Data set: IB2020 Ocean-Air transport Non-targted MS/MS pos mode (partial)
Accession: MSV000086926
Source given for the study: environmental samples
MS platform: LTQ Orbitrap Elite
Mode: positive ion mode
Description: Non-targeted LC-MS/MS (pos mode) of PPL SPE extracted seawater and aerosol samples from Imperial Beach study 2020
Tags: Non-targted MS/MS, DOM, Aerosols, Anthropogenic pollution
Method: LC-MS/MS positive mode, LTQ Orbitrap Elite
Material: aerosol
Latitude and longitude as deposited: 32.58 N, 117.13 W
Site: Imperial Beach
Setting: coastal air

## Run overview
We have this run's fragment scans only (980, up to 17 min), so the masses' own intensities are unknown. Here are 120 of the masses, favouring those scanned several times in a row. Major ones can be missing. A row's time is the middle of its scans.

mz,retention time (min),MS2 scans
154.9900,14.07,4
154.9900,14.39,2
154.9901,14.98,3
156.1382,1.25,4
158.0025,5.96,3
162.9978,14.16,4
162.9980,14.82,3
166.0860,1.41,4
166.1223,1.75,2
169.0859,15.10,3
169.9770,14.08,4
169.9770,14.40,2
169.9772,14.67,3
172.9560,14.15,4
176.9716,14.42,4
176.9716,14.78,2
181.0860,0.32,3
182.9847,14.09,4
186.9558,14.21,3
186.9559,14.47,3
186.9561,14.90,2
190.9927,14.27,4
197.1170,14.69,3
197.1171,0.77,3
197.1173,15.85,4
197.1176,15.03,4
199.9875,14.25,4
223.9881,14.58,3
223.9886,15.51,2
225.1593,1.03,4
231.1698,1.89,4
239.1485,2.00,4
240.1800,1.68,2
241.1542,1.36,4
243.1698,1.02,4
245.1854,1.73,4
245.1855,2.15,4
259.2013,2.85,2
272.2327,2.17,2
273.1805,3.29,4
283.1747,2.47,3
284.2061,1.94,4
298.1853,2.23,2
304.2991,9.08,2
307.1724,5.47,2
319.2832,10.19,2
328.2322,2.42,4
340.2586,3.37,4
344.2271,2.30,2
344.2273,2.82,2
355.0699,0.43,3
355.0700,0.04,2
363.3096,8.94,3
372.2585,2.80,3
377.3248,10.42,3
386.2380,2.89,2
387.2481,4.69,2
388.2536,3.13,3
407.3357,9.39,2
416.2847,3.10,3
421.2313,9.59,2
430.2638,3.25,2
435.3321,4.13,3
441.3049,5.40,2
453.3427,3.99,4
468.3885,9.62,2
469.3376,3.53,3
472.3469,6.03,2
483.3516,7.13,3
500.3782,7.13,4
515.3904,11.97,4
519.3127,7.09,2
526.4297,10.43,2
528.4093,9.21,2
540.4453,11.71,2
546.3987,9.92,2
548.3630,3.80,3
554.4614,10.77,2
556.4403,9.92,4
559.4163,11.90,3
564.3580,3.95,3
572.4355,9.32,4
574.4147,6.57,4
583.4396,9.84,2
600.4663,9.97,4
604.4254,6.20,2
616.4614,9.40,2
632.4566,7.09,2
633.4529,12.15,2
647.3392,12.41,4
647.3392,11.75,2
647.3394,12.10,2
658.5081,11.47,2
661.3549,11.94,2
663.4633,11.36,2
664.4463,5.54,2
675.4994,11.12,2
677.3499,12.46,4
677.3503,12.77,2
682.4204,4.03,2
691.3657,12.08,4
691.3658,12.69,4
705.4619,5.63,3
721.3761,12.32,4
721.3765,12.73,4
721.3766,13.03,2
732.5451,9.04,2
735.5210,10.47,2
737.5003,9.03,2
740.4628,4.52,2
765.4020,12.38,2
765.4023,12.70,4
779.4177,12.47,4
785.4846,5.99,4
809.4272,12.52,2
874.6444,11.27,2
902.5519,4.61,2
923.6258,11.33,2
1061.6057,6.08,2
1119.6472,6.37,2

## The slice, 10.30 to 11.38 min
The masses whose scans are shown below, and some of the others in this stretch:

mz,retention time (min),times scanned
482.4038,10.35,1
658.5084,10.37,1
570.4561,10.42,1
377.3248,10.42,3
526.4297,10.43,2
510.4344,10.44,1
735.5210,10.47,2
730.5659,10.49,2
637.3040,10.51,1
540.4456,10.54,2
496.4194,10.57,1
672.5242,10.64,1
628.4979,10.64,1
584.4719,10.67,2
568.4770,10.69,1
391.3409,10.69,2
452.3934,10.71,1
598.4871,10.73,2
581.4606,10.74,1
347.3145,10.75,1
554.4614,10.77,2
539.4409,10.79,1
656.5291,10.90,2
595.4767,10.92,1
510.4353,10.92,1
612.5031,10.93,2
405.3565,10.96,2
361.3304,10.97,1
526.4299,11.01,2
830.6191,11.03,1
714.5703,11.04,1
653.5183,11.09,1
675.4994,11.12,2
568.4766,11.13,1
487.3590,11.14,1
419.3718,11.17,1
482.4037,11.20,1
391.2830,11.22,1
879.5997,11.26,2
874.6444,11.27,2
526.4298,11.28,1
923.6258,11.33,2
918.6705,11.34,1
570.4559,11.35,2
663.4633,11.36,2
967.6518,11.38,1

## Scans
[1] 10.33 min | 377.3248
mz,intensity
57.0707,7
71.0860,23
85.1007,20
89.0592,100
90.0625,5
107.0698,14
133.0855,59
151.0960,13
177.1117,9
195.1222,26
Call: [M+H]+ of C21H44O5; a weak lead is 2-[2-[2-(2-tridecoxyethoxy)ethoxy]ethoxy]ethanol, CCCCCCCCCCCCCOCCOCCOCCOCCO or something close to it. Confidence 0.57. Likely class: Organooxygen compounds.
Annotated peaks: 71.0860 C5H11+; 85.1007 C6H13+; 107.0698 C4H11O3+; 151.0960 C6H15O4+; 195.1222 C8H19O5+

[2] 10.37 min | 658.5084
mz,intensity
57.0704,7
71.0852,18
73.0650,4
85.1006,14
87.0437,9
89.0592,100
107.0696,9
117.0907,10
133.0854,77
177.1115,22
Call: [M+NH4]+ of C33H68O11; a weak lead is C13-Alcohol-10-ethoxylate, CCCCCCCCCCCCCOCCOCCOCCOCCOCCOCCOCCOCCOCCOCCO or something close to it. Confidence 0.52.
Candidates for C33H68O11 [M+NH4]+, with the chance of each: 0.24 C13-Alcohol-10-ethoxylate, CCCCCCCCCCCCCOCCOCCOCCOCCOCCOCCOCCOCCOCCOCCO; 0.04 CC(C)CCCCCCCCCCOCCOCCOCCOCCOCCOCCOCCOCCOCCOCCO; 0.72 something else
Annotated peaks: 57.0704 C4H9+; 71.0852 C5H11+; 85.1006 C6H13+; 87.0437 C4H7O2+; 89.0592 C4H9O2+; 107.0696 C4H11O3+; 117.0907 C6H13O2+; 133.0854 C6H13O3+; 177.1115 C8H17O4+

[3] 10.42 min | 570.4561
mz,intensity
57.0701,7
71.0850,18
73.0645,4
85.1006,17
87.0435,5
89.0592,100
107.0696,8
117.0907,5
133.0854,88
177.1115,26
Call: [M+NH4]+ of C29H60O9; a weak lead is CCCCCCCCCCCCCOCCOCCOCCOCCOCCOCCOCCOCCO or something close to it. Confidence 0.52. Likely class: Organooxygen compounds.
Candidates for C29H60O9 [M+NH4]+, with the chance of each: 0.23 CCCCCCCCCCCCCOCCOCCOCCOCCOCCOCCOCCOCCO; 0.10 CC(C)CCCCCCCCCCOCCOCCOCCOCCOCCOCCOCCOCCO; 0.67 something else
Annotated peaks: 57.0701 C4H9+; 71.0850 C5H11+; 85.1006 C6H13+; 87.0435 C4H7O2+; 89.0592 C4H9O2+; 107.0696 C4H11O3+; 117.0907 C6H13O2+; 133.0854 C6H13O3+; 177.1115 C8H17O4+

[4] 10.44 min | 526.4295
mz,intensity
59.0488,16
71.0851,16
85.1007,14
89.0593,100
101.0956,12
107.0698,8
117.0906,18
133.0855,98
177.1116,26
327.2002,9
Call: [M+NH4]+ of C27H56O8; a weak lead is CCCCCCCCCCCCCOCCOCCOCCOCCOCCOCCOCCO or something close to it. Confidence 0.52. Likely class: Organooxygen compounds.
Candidates for C27H56O8 [M+NH4]+, with the chance of each: 0.39 CCCCCCCCCCCCCOCCOCCOCCOCCOCCOCCOCCO; 0.04 CC(C)CCCCCCCCCCOCCOCCOCCOCCOCCOCCOCCO; 0.57 something else
Annotated peaks: 59.0488 C3H7O+; 71.0851 C5H11+; 85.1007 C6H13+; 101.0956 C6H13O+; 107.0698 C4H11O3+; 117.0906 C6H13O2+; 327.2002 C14H31O8+

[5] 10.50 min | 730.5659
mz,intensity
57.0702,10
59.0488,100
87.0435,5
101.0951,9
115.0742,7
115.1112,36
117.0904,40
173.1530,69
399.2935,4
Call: Ion C37H80NO12+, likely [M+NH4]+ of C37H76O12; structure open. Confidence 0.88. Likely class: Organooxygen compounds.
Candidates for C37H76O12 [M+NH4]+, with the chance of each: 0.35 CCCCOCC(C)OCC(C)OCC(C)OCC(C)OCC(C)OCC(C)OCC(C)OCC(C)OCC(C)OCC(C)OCC(C)O; 0.20 CCCCOC(C)COC(C)COC(C)COC(C)COC(C)COC(C)COC(C)COC(C)COC(C)COC(C)COC(C)CO; 0.03 CCCCOCCCOCCCOCCCOCCCOCCCOCCCOCCCOCCCOCCCOCCCOCCCO; 0.42 something else
Annotated peaks: 57.0702 C4H9+; 59.0488 C3H7O+; 87.0435 C4H7O2+; 101.0951 C6H13O+; 115.0742 C6H11O2+; 115.1112 C7H15O+; 117.0904 C6H13O2+; 173.1530 C10H21O2+

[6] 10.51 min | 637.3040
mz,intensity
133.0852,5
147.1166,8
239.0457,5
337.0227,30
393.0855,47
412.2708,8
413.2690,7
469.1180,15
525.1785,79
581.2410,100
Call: [M+H]+ of C33H50O8P2; best candidate, uncertain: CC(C)(C)c1ccc(OP2(=O)OCC3(CO2)COP(=O)(Oc2ccc(C(C)(C)C)cc2C(C)(C)C)OC3)c(C(C)(C)C)c1. A better scan would help confirm this. Confidence 0.60.
Candidates for C33H50O8P2 [M+H]+, with the chance of each: 0.60 CC(C)(C)c1ccc(OP2(=O)OCC3(CO2)COP(=O)(Oc2ccc(C(C)(C)C)cc2C(C)(C)C)OC3)c(C(C)(C)C)c1; 0.40 something else
Annotated peaks: 147.1166 C11H15+; 239.0457 C11H12O4P+; 337.0227 C11H15O8P2+; 393.0855 C15H23O8P2+; 525.1785 C25H35O8P2+; 581.2410 C29H43O8P2+

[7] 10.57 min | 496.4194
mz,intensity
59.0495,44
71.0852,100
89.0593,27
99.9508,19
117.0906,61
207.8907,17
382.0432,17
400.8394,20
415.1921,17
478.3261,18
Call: Tentative composition C26H58NO7+. Confidence 0.51.
Candidates for C26H54O7 [M+NH4]+, with the chance of each: 0.16 3,6,9,12,15,18-Hexaoxadotriacontan-1-ol, CCCCCCCCCCCCCCOCCOCCOCCOCCOCCOCCO; 0.05 CCCCCCCOCCOCCOCCOCCOCCOCCOCCCCCCC; 0.79 something else
Annotated peaks: 59.0495 C3H7O+; 71.0852 C5H11+; 117.0906 C6H13O2+

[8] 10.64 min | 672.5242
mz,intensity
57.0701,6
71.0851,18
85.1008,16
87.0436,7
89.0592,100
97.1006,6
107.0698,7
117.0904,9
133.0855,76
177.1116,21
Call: [M+NH4]+ of C34H70O11; a weak lead is CCCCCCCCCCCCCCOCCOCCOCCOCCOCCOCCOCCOCCOCCOCCO or something close to it. Confidence 0.53. Likely class: Organooxygen compounds.
Candidates for C34H70O11 [M+NH4]+, with the chance of each: 0.44 CCCCCCCCCCCCCCOCCOCCOCCOCCOCCOCCOCCOCCOCCOCCO; 0.56 something else
Annotated peaks: 57.0701 C4H9+; 71.0851 C5H11+; 85.1008 C6H13+; 87.0436 C4H7O2+; 89.0592 C4H9O2+; 97.1006 C7H13+; 107.0698 C4H11O3+; 117.0904 C6H13O2+; 133.0855 C6H13O3+; 177.1116 C8H17O4+

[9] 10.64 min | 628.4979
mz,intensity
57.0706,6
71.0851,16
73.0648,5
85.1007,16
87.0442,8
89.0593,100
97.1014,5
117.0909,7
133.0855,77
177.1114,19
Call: Ion C32H70NO10+, likely [M+NH4]+ of C32H66O10; structure open. Confidence 0.96. Likely class: Organooxygen compounds.
Annotated peaks: 57.0706 C4H9+; 71.0851 C5H11+; 73.0648 C4H9O+; 85.1007 C6H13+; 87.0442 C4H7O2+; 89.0593 C4H9O2+; 97.1014 C7H13+; 117.0909 C6H13O2+; 133.0855 C6H13O3+; 177.1114 C8H17O4+

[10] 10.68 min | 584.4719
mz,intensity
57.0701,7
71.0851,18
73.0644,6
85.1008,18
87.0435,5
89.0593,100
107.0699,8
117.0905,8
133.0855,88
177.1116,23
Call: [M+NH4]+ of C30H62O9; a weak lead is CCCCCCCCCCCCCCOCCOCCOCCOCCOCCOCCOCCOCCO or something close to it. Confidence 0.56. Likely class: Organooxygen compounds.
Annotated peaks: 57.0701 C4H9+; 71.0851 C5H11+; 73.0644 C4H9O+; 85.1008 C6H13+; 87.0435 C4H7O2+; 89.0593 C4H9O2+; 107.0699 C4H11O3+; 117.0905 C6H13O2+; 133.0855 C6H13O3+; 177.1116 C8H17O4+

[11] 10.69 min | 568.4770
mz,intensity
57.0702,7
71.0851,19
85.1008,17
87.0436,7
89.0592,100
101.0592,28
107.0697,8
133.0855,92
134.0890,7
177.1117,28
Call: [M+NH4]+ of C30H62O8; a weak lead is CCCCCCCCCCCCCCCCOCCOCCOCCOCCOCCOCCOCCO or something close to it. Confidence 0.52. Likely class: Organooxygen compounds.
Candidates for C30H62O8 [M+NH4]+, with the chance of each: 0.41 CCCCCCCCCCCCCCCCOCCOCCOCCOCCOCCOCCOCCO; 0.59 something else
Annotated peaks: 57.0702 C4H9+; 71.0851 C5H11+; 85.1008 C6H13+; 87.0436 C4H7O2+; 101.0592 C5H9O2+; 107.0697 C4H11O3+

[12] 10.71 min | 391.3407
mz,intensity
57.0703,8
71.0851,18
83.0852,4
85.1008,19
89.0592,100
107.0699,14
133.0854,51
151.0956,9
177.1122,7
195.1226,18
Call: [M+H]+ of C22H46O5; a weak lead is 2-[2-[2-(2-tetradecoxyethoxy)ethoxy]ethoxy]ethanol, CCCCCCCCCCCCCCOCCOCCOCCOCCO or something close to it. Confidence 0.64. Likely class: Organooxygen compounds.
Annotated peaks: 57.0703 C4H9+; 71.0851 C5H11+; 85.1008 C6H13+; 107.0699 C4H11O3+; 151.0956 C6H15O4+; 195.1226 C8H19O5+

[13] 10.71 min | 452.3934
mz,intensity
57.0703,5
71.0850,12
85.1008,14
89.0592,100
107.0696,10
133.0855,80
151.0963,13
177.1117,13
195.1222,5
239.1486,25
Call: [M+NH4]+ of C24H50O6; probably CCCCCCCCCCCCCCOCCOCCOCCOCCOCCO or a near isomer. Confidence 0.73.
Annotated peaks: 57.0703 C4H9+; 71.0850 C5H11+; 85.1008 C6H13+; 107.0696 C4H11O3+; 151.0963 C6H15O4+; 195.1222 C8H19O5+; 239.1486 C10H23O6+

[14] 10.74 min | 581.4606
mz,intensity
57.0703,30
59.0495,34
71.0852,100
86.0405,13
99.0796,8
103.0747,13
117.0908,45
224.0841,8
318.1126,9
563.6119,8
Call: Tentative composition C31H65O9+. Confidence 0.57.
Candidates for C31H64O9 [M+H]+, with the chance of each: 0.04 CCC(C)OCC(O)CC(C)OCC(COC(C)(C)CC(O)COC(C)C)C(C)(C)OC(CO)CC(C)(C)OC; 0.04 CCCCCCCCCCCCCOCC(C)OCC(C)OCCOCCOCCOCCOCCOCCO; 0.03 CCCCCCCCCCCCOCC(C)OCC(C)OCC(C)OCCOCCOCCOCCOCCO; 0.89 something else
Annotated peaks: 57.0703 C4H9+; 59.0495 C3H7O+; 71.0852 C5H11+; 99.0796 C6H11O+; 103.0747 C5H11O2+; 117.0908 C6H13O2+

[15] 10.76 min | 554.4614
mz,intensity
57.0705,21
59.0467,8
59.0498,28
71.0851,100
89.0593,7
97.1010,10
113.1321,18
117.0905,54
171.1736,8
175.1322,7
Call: Ion C29H64NO8+, likely [M+NH4]+ of C29H60O8; structure open. Confidence 0.96.
Candidates for C29H60O8 [M+NH4]+, with the chance of each: 0.15 CCCCCCCCOCC(C)OCC(C)OCC(C)OCC(C)OCC(C)OCC(C)OCC(C)O (in silico); 0.03 CCCCC(CC)COCC(C)OCC(C)OCC(C)OCC(C)OCC(C)OCC(C)OCC(C)O (in silico); 0.82 something else
Annotated peaks: 57.0705 C4H9+; 59.0498 C3H7O+; 71.0851 C5H11+; 97.1010 C7H13+; 113.1321 C8H17+; 117.0905 C6H13O2+; 171.1736 C11H23O+; 175.1322 C9H19O3+

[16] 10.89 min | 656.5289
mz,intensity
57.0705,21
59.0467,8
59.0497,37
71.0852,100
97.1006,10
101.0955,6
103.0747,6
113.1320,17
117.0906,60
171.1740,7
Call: Ion C34H74NO10+, likely [M+NH4]+ of C34H70O10; structure open. Confidence 0.95. Likely class: Organooxygen compounds.
Annotated peaks: 57.0705 C4H9+; 59.0497 C3H7O+; 71.0852 C5H11+; 97.1006 C7H13+; 101.0955 C6H13O+; 103.0747 C5H11O2+; 113.1320 C8H17+; 117.0906 C6H13O2+; 171.1740 C11H23O+

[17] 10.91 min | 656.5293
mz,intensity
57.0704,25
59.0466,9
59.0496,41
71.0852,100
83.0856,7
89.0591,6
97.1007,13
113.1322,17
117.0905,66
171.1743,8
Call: Ion C34H74NO10+, likely [M+NH4]+ of C34H70O10; structure open. Confidence 0.95. Likely class: Organooxygen compounds.
Annotated peaks: 57.0704 C4H9+; 59.0496 C3H7O+; 71.0852 C5H11+; 83.0856 C6H11+; 97.1007 C7H13+; 113.1322 C8H17+; 117.0905 C6H13O2+; 171.1743 C11H23O+

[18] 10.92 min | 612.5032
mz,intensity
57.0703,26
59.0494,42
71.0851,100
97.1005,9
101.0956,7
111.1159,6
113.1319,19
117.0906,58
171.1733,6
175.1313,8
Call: Ion C32H70NO9+, likely [M+NH4]+ of C32H66O9; structure open. Confidence 0.97. Likely class: Organooxygen compounds.
Candidates for C32H66O9 [M+NH4]+, with the chance of each: 0.11 CCCCCCCCOCC(C)OCC(C)OCC(C)OCC(C)OCC(C)OCC(C)OCC(C)OCC(C)O (in silico); 0.05 CCCCC(CC)COCC(C)OCC(C)OCC(C)OCC(C)OCC(C)OCC(C)OCC(C)OCC(C)O (in silico); 0.84 something else
Annotated peaks: 57.0703 C4H9+; 59.0494 C3H7O+; 71.0851 C5H11+; 97.1005 C7H13+; 101.0956 C6H13O+; 111.1159 C8H15+; 113.1319 C8H17+; 117.0906 C6H13O2+; 171.1733 C11H23O+; 175.1313 C9H19O3+

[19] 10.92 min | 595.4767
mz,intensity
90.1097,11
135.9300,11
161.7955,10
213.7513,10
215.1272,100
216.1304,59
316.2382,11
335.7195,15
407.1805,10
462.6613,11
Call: Tentative composition C32H67O9+. A better scan would help confirm this.

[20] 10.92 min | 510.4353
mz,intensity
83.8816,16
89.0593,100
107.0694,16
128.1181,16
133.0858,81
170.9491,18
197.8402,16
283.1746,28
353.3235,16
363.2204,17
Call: Ion C27H60NO7+, likely [M+NH4]+ of C27H56O7; structure open. A better scan would help confirm this. Confidence 0.93.
Candidates for C27H56O7 [M+NH4]+, with the chance of each: 0.45 CCCCCCCCCCCCCCCOCCOCCOCCOCCOCCOCCO; 0.55 something else
Annotated peaks: 107.0694 C4H11O3+; 283.1746 C12H27O7+

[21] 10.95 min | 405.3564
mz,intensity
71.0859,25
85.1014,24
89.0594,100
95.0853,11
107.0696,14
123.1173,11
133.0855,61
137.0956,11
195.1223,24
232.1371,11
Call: Ion C23H49O5+, likely [M+H]+ of C23H48O5; structure open. Confidence 0.91. Likely class: Organooxygen compounds.
Annotated peaks: 71.0859 C5H11+; 85.1014 C6H13+; 95.0853 C7H11+; 107.0696 C4H11O3+; 123.1173 C9H15+; 137.0956 C9H13O+; 195.1223 C8H19O5+

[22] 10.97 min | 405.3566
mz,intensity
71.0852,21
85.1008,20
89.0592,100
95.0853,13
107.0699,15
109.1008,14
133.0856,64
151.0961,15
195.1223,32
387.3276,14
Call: [M+H]+ of C23H48O5; a weak lead is 2-[2-[2-(2-pentadecoxyethoxy)ethoxy]ethoxy]ethanol, CCCCCCCCCCCCCCCOCCOCCOCCOCCO or something close to it. Confidence 0.64. Likely class: Organooxygen compounds.
Annotated peaks: 71.0852 C5H11+; 85.1008 C6H13+; 95.0853 C7H11+; 107.0699 C4H11O3+; 109.1008 C8H13+; 151.0961 C6H15O4+; 195.1223 C8H19O5+

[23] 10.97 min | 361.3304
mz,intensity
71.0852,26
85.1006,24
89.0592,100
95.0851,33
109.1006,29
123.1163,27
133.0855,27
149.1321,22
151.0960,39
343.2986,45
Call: Ion C21H45O4+, likely [M+H]+ of C21H44O4; structure open. A better scan would help confirm this. Confidence 0.85.
Candidates for C21H44O4 [M+H]+, with the chance of each: 0.31 2-[2-(2-pentadecoxyethoxy)ethoxy]ethanol, CCCCCCCCCCCCCCCOCCOCCOCCO; 0.03 1-[2-[2-(2-pentoxyethoxy)ethoxy]ethoxy]decane, CCCCCCCCCCOCCOCCOCCOCCCCC; 0.03 1-[2-[2-(2-heptoxyethoxy)ethoxy]ethoxy]octane, CCCCCCCCOCCOCCOCCOCCCCCCC; 0.63 something else
Annotated peaks: 71.0852 C5H11+; 85.1006 C6H13+; 95.0851 C7H11+; 109.1006 C8H13+; 123.1163 C9H15+; 149.1321 C11H17+; 151.0960 C6H15O4+

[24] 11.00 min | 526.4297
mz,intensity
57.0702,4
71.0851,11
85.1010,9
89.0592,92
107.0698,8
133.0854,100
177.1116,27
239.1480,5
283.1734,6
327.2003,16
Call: Ion C27H60NO8+, likely [M+NH4]+ of C27H56O8; structure open. Confidence 0.97. Likely class: Organooxygen compounds.
Candidates for C27H56O8 [M+NH4]+, with the chance of each: 0.19 CCCCCCCCCCCCCOCCOCCOCCOCCOCCOCCOCCO; 0.10 CCCCCCCCCCCC(C)OCCOCCOCCOCCOCCOCCOCCO (in silico); 0.71 something else
Annotated peaks: 71.0851 C5H11+; 85.1010 C6H13+; 107.0698 C4H11O3+; 239.1480 C10H23O6+; 283.1734 C12H27O7+; 327.2003 C14H31O8+

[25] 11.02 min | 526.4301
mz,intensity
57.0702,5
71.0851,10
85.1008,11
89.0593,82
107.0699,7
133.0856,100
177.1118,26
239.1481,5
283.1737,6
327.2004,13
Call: Ion C27H60NO8+, likely [M+NH4]+ of C27H56O8; structure open. Confidence 0.98. Likely class: Organooxygen compounds.
Candidates for C27H56O8 [M+NH4]+, with the chance of each: 0.19 CCCCCCCCCCCCCOCCOCCOCCOCCOCCOCCOCCO; 0.10 CCCCCCCCCCCC(C)OCCOCCOCCOCCOCCOCCOCCO (in silico); 0.71 something else
Annotated peaks: 57.0702 C4H9+; 71.0851 C5H11+; 85.1008 C6H13+; 107.0699 C4H11O3+; 239.1481 C10H23O6+; 283.1737 C12H27O7+; 327.2004 C14H31O8+

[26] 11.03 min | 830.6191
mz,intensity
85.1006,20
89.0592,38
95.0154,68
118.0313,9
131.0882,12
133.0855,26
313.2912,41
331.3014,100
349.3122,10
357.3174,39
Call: Ion formula C42H88NO14+; adduct and structure open. A better scan would help confirm this.

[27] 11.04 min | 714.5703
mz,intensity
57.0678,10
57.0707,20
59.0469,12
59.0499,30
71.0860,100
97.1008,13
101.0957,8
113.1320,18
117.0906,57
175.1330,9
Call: Tentative composition C37H80NO11+. Confidence 0.68.
Annotated peaks: 59.0499 C3H7O+; 71.0860 C5H11+; 97.1008 C7H13+; 101.0957 C6H13O+; 113.1320 C8H17+; 117.0906 C6H13O2+; 175.1330 C9H19O3+

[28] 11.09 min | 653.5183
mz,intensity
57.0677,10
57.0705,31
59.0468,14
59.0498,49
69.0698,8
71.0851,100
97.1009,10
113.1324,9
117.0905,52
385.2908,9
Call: Ion formula C35H73O10+; adduct and structure open. Another ion of the same compound would help confirm this. Confidence 0.93.
Annotated peaks: 57.0705 C4H9+; 59.0498 C3H7O+; 69.0698 C5H9+; 71.0851 C5H11+; 97.1009 C7H13+; 113.1324 C8H17+; 117.0905 C6H13O2+

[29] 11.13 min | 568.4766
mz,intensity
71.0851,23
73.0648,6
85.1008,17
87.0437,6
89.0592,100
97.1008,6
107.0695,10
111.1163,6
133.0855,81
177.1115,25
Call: [M+NH4]+ of C30H62O8; a weak lead is CCCCCCCCCCCCCCCCOCCOCCOCCOCCOCCOCCOCCO or something close to it. Confidence 0.65. Likely class: Organooxygen compounds.
Annotated peaks: 71.0851 C5H11+; 73.0648 C4H9O+; 85.1008 C6H13+; 87.0437 C4H7O2+; 97.1008 C7H13+; 107.0695 C4H11O3+; 111.1163 C8H15+

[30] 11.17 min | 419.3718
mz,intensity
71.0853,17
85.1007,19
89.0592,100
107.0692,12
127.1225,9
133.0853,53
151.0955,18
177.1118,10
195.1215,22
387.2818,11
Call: [M+H]+ of C24H50O5; probably 2-[2-[2-(2-hexadecoxyethoxy)ethoxy]ethoxy]ethanol, CCCCCCCCCCCCCCCCOCCOCCOCCOCCO or a near isomer. Confidence 0.73. Likely class: Organooxygen compounds.
Annotated peaks: 71.0853 C5H11+; 85.1007 C6H13+; 107.0692 C4H11O3+; 151.0955 C6H15O4+; 195.1215 C8H19O5+

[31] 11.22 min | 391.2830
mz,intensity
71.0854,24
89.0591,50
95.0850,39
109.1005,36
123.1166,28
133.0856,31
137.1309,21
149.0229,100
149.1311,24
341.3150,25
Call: Tentative composition C24H39O4+. Confidence 0.88.
Annotated peaks: 71.0854 C5H11+; 95.0850 C7H11+; 109.1005 C8H13+; 123.1166 C9H15+; 149.0229 C8H5O3+; 149.1311 C11H17+

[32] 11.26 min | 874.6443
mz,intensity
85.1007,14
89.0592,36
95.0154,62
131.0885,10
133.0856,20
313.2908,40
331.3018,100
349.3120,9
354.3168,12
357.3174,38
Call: Tentative composition C44H92NO15+. A better scan would help confirm this.

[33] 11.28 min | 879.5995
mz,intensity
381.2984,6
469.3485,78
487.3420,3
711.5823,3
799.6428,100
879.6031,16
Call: Tentative composition C44H88NaO15+. Another ion of the same compound would help confirm this. Much of the strong signal is not assigned to this ion.

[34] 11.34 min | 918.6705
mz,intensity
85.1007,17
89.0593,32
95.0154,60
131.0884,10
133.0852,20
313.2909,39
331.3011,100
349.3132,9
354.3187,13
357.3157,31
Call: Tentative composition C46H96NO16+. The call may need more than this one scan.

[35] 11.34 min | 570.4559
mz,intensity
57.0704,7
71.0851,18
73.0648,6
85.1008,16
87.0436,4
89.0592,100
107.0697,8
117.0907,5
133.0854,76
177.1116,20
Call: [M+NH4]+ of C29H60O9; a weak lead is CCCCCCCCCCCCCOCCOCCOCCOCCOCCOCCOCCOCCO or something close to it. Confidence 0.52. Likely class: Organooxygen compounds.
Candidates for C29H60O9 [M+NH4]+, with the chance of each: 0.26 CCCCCCCCCCCCCOCCOCCOCCOCCOCCOCCOCCOCCO; 0.10 CC(C)CCCCCCCCCCOCCOCCOCCOCCOCCOCCOCCOCCO; 0.64 something else
Annotated peaks: 57.0704 C4H9+; 71.0851 C5H11+; 73.0648 C4H9O+; 85.1008 C6H13+; 87.0436 C4H7O2+; 89.0592 C4H9O2+; 107.0697 C4H11O3+; 117.0907 C6H13O2+; 133.0854 C6H13O3+; 177.1116 C8H17O4+

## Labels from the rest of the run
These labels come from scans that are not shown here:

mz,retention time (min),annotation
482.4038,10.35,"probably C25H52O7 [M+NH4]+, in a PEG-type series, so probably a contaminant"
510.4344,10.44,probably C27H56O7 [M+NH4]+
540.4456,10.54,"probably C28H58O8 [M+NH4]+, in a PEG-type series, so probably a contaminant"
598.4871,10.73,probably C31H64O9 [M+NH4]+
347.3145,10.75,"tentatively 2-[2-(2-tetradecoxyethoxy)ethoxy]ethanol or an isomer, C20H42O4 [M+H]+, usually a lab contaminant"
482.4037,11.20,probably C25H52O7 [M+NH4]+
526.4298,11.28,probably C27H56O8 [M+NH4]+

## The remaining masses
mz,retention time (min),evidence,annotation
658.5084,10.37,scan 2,"tentatively C13-Alcohol-10-ethoxylate or an isomer, C33H68O11 [M+NH4]+, usually a lab contaminant"
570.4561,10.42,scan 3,"tentatively CCCCCCCCCCCCCOCCOCCOCCOCCOCCOCCOCCOCCO or an isomer, C29H60O9 [M+NH4]+, usually a lab contaminant"
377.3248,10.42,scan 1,"tentatively 2-[2-[2-(2-tridecoxyethoxy)ethoxy]ethoxy]ethanol or an isomer, C21H44O5 [M+H]+, usually a lab contaminant"
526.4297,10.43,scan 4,"tentatively CCCCCCCCCCCCCOCCOCCOCCOCCOCCOCCOCCO or an isomer, C27H56O8 [M+NH4]+, usually a lab contaminant"
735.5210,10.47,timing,probably [M+Na]+ of the molecule that gives 730.5659 (C37H76O12)
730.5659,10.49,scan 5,probably C37H76O12 [M+NH4]+
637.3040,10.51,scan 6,"tentatively CC(C)(C)c1ccc(OP2(=O)OCC3(CO2)COP(=O)(Oc2ccc(C(C)(C)C)cc2C(C)(C)C)OC3)c(C(C)(C)C)c1, C33H50O8P2 [M+H]+, usually a lab contaminant"
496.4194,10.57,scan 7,"tentatively C26H58NO7+, in a PEG-type series, so probably a contaminant"
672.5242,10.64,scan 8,"tentatively CCCCCCCCCCCCCCOCCOCCOCCOCCOCCOCCOCCOCCOCCOCCO or an isomer, C34H70O11 [M+NH4]+, usually a lab contaminant"
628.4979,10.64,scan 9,"probably C32H66O10 [M+NH4]+, in a PEG-type series, so probably a contaminant"
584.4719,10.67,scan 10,"tentatively CCCCCCCCCCCCCCOCCOCCOCCOCCOCCOCCOCCOCCO or an isomer, C30H62O9 [M+NH4]+, usually a lab contaminant"
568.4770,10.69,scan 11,"tentatively CCCCCCCCCCCCCCCCOCCOCCOCCOCCOCCOCCOCCO or an isomer, C30H62O8 [M+NH4]+, usually a lab contaminant"
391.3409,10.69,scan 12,"tentatively 2-[2-[2-(2-tetradecoxyethoxy)ethoxy]ethoxy]ethanol or an isomer, C22H46O5 [M+H]+, usually a lab contaminant"
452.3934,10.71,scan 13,"likely CCCCCCCCCCCCCCOCCOCCOCCOCCOCCO or an isomer, C24H50O6 [M+NH4]+, usually a lab contaminant"
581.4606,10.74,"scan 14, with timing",probably [M+H]+ of the molecule that gives 598.4871 (C31H64O9)
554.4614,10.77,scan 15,probably C29H60O8 [M+NH4]+
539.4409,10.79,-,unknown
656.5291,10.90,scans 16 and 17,probably C34H70O10 [M+NH4]+
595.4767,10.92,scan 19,tentatively C32H67O9+
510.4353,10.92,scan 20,probably C27H56O7 [M+NH4]+
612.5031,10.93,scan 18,probably C32H66O9 [M+NH4]+
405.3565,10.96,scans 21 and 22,"tentatively 2-[2-[2-(2-pentadecoxyethoxy)ethoxy]ethoxy]ethanol or an isomer, C23H48O5 [M+H]+, usually a lab contaminant"
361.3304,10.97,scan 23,probably C21H44O4 [M+H]+
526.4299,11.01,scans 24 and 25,probably C27H56O8 [M+NH4]+
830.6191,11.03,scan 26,probably C42H88NO14+
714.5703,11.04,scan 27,tentatively C37H80NO11+
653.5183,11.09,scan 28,probably C35H73O10+
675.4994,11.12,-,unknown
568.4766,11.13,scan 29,"tentatively CCCCCCCCCCCCCCCCOCCOCCOCCOCCOCCOCCOCCO or an isomer, C30H62O8 [M+NH4]+, usually a lab contaminant"
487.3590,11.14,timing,probably [M+Na]+ of the molecule that gives 482.4037 (C25H52O7)
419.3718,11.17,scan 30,"likely 2-[2-[2-(2-hexadecoxyethoxy)ethoxy]ethoxy]ethanol or an isomer, C24H50O5 [M+H]+, usually a lab contaminant"
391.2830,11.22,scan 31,tentatively C24H39O4+
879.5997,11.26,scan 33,tentatively C44H88NaO15+ (the spectrum may be mixed)
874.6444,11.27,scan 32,tentatively C44H92NO15+
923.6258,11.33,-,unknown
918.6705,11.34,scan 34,tentatively C46H96NO16+
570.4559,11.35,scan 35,"tentatively CCCCCCCCCCCCCOCCOCCOCCOCCOCCOCCOCCOCCO or an isomer, C29H60O9 [M+NH4]+, usually a lab contaminant"
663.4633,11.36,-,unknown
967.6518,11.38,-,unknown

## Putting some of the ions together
- At 10.49 min, 2 masses probably come from one molecule, C37H76O12: 730.5659 [M+NH4]+ and 735.5210 [M+Na]+.
- At 10.73 min, 2 masses probably come from one molecule, C31H64O9: 598.4871 [M+NH4]+ and 581.4606 [M+H]+.
- At 11.20 min, 2 masses probably come from one molecule, C25H52O7: 482.4037 [M+NH4]+ and 487.3590 [M+Na]+.